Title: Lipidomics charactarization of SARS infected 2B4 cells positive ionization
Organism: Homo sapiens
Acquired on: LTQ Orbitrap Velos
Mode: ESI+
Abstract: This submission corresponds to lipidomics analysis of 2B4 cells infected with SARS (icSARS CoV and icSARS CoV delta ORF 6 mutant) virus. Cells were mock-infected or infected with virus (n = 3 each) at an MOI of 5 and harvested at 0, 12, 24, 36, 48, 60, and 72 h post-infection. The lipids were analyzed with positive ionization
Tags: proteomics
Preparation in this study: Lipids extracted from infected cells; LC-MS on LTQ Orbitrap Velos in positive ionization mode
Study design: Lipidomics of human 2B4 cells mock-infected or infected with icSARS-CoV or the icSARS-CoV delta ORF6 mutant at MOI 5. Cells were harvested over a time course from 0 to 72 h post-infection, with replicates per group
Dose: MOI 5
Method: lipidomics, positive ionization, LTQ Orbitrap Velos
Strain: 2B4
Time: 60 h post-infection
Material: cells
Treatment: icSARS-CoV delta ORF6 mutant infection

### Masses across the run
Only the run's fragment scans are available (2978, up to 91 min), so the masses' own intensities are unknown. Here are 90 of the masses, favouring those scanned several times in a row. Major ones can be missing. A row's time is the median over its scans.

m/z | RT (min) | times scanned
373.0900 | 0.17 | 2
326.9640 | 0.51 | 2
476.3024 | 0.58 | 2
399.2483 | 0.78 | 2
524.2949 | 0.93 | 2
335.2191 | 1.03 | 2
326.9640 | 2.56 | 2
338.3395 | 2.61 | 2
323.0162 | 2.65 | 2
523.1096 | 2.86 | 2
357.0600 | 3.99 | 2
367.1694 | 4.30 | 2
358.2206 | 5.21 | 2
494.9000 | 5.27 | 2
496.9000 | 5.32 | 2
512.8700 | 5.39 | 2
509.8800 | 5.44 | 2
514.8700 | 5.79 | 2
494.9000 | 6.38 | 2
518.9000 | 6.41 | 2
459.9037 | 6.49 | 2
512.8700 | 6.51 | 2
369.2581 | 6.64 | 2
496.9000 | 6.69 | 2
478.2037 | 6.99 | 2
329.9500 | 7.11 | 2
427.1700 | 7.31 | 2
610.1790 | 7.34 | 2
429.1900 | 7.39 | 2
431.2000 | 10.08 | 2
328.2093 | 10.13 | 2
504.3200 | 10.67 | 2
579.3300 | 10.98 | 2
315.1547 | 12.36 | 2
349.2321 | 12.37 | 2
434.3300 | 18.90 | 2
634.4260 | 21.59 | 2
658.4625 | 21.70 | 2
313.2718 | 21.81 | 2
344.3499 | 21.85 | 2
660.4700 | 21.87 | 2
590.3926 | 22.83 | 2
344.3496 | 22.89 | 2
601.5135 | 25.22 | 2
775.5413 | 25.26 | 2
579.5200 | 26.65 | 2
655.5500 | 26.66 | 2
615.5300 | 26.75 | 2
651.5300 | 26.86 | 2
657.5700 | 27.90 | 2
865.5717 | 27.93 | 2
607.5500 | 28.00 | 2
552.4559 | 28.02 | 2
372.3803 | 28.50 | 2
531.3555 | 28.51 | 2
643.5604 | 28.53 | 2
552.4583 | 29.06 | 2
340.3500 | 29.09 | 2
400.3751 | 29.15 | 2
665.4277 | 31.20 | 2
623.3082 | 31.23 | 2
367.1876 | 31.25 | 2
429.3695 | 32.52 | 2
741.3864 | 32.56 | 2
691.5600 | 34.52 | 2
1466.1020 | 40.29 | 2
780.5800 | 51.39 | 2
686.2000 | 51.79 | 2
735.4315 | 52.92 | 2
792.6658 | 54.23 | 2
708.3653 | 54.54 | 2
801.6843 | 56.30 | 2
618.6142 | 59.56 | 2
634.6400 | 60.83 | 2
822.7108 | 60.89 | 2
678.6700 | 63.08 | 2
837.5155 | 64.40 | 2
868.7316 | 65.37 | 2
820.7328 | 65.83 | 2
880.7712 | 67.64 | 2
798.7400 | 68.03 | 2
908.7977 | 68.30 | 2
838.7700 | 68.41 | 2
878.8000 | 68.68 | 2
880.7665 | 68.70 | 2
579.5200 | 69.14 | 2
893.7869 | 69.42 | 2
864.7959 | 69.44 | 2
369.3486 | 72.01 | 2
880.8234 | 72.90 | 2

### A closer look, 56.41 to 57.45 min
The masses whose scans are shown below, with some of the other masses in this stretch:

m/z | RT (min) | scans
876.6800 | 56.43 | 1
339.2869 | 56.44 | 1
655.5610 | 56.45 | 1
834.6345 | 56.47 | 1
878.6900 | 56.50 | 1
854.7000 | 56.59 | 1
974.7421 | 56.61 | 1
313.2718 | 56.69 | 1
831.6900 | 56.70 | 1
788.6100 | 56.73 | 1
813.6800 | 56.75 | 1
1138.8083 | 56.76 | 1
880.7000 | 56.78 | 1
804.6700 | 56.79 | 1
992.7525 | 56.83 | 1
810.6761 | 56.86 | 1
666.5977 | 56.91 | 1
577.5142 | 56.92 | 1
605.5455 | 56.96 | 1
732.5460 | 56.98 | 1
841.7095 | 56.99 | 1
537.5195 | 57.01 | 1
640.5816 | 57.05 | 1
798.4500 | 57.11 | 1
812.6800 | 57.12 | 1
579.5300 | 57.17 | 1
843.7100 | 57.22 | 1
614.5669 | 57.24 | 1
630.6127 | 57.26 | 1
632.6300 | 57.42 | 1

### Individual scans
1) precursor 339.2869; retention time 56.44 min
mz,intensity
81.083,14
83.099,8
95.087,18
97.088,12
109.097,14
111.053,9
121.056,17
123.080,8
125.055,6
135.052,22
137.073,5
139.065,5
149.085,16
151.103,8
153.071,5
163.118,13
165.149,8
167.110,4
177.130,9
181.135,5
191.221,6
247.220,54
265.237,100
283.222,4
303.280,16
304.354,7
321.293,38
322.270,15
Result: Ion formula C21H39O3+; adduct and structure open. This scan alone may not settle the call. Much of the strong signal is not assigned to this ion.

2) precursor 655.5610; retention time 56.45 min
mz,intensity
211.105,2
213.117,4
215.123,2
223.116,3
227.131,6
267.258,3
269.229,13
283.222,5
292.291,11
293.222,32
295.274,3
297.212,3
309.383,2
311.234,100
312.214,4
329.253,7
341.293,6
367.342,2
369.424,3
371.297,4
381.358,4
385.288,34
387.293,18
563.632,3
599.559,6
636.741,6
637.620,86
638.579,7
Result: Tentative composition C43H75O4+. Much of the strong signal is not assigned to this ion.

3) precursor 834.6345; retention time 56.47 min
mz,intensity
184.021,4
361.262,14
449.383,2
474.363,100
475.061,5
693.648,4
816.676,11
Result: Tentative composition C49H89NO7P+. This scan alone may not settle the call.

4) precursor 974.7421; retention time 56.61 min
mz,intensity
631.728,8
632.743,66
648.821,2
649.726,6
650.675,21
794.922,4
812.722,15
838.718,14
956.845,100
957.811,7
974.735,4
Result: Tentative composition C54H104NO13+. This scan alone may not settle the call.

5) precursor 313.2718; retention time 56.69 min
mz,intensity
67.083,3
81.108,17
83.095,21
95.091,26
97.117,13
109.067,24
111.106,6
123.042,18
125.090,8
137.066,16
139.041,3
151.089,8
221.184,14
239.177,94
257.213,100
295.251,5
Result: Ion formula C19H37O3+; adduct and structure open. This scan alone may not settle the call. Much of the strong signal is not assigned to this ion.

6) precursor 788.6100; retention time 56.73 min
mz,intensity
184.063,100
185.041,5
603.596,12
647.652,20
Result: Likely formula C44H86NO8P ([M+H]+, ion C44H87NO8P+). Confidence 0.71. Class: Glycerophospholipids.

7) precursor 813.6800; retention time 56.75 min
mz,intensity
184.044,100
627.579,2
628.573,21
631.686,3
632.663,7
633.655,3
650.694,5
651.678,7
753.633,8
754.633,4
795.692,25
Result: Tentative composition C47H94N2O6P+. This scan alone may not settle the call.

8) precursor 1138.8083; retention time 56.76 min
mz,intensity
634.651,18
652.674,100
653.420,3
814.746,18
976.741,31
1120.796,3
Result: Tentative composition C60H116NO18+. This scan alone may not settle the call.

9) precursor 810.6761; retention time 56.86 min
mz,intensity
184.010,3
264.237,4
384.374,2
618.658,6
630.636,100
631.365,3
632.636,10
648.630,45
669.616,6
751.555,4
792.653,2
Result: Tentative composition C48H92NO8+. This scan alone may not settle the call.

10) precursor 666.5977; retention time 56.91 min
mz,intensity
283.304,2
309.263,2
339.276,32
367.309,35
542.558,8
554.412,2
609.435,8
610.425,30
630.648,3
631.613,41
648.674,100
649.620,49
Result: Tentative composition C41H80NO5+. Much of the strong signal is not assigned to this ion.

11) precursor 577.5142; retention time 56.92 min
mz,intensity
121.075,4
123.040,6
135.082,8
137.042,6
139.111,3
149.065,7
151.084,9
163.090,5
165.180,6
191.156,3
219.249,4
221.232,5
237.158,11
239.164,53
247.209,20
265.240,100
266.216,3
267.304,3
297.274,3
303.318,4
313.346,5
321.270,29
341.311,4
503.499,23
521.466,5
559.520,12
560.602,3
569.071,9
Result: Ion formula C37H69O4+; adduct and structure open. This scan alone may not settle the call.

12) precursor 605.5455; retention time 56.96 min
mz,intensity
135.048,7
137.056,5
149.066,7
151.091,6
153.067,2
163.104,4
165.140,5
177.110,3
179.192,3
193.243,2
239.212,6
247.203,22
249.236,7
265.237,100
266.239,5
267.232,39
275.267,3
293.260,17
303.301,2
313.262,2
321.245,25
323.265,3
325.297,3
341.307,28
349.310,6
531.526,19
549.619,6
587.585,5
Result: Ion formula C39H73O4+; adduct and structure open. This scan alone may not settle the call.

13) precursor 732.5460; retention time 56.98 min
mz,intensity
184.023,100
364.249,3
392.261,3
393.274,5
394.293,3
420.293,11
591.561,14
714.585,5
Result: Candidate ion formulas, none certain: C40H79NO8P+ 0.49.

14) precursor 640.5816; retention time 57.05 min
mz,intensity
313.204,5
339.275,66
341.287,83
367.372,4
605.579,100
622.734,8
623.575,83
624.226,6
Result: Tentative composition C39H78NO5+.

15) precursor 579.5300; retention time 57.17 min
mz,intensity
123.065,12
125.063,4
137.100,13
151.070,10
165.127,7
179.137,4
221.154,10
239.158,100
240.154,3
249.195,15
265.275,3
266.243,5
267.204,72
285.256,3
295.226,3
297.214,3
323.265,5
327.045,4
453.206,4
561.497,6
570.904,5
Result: Ion formula C37H71O4+; adduct and structure open. This scan alone may not settle the call.

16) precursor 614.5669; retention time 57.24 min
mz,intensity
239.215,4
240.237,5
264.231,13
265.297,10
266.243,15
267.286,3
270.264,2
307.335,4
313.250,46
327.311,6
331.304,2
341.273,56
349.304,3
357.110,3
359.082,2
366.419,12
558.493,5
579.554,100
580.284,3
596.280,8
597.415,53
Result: Tentatively the lipid Cer 37:0;O4 (C37H75NO5, [M+H]+). Confidence 0.65.
Peak formulas, by exact mass:
264.231 C17H30NO+
313.250 C22H33O+

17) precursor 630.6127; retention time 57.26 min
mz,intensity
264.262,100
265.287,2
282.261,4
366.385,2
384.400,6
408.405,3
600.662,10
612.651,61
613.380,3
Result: Tentative composition C42H80NO2+. This scan alone may not settle the call. Much of the strong signal is not assigned to this ion.

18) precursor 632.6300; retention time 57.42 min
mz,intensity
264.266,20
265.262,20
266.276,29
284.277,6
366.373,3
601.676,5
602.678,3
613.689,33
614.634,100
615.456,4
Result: Tentative composition C42H82NO2+. Much of the strong signal is not assigned to this ion.

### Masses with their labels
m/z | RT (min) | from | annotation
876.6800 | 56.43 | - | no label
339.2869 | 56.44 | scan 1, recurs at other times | probably C21H39O3+ (the spectrum may be mixed) (perhaps background, or a peak's tail)
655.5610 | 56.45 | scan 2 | tentatively C43H75O4+ (the spectrum may be mixed)
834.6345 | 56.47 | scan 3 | tentatively C49H89NO7P+
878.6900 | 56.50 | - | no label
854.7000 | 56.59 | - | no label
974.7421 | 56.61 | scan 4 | tentatively C54H104NO13+
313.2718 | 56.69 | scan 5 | probably C19H37O3+ (the spectrum may be mixed)
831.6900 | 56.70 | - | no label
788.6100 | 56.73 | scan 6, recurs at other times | probably C44H86NO8P [M+H]+ (perhaps background, or a peak's tail)
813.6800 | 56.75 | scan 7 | tentatively C47H94N2O6P+
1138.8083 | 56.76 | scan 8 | tentatively C60H116NO18+
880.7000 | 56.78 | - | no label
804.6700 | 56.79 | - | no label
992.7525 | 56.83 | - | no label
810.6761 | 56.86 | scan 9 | tentatively C48H92NO8+
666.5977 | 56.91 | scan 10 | tentatively C41H80NO5+ (the spectrum may be mixed)
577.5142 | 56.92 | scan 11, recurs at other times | probably C37H69O4+ (perhaps background, or a peak's tail)
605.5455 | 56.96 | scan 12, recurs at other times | probably C39H73O4+ (perhaps background, or a peak's tail)
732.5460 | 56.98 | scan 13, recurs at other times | no label (perhaps background, or a peak's tail)
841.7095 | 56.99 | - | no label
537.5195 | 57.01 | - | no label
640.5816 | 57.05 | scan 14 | tentatively C39H78NO5+
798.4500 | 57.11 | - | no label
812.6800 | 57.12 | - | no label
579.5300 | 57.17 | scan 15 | probably C37H71O4+
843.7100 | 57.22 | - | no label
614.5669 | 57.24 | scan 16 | tentatively Cer 37:0;O4, C37H75NO5 [M+H]+
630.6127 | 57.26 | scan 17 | tentatively C42H80NO2+ (the spectrum may be mixed)
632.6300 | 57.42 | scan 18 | tentatively C42H82NO2+ (the spectrum may be mixed)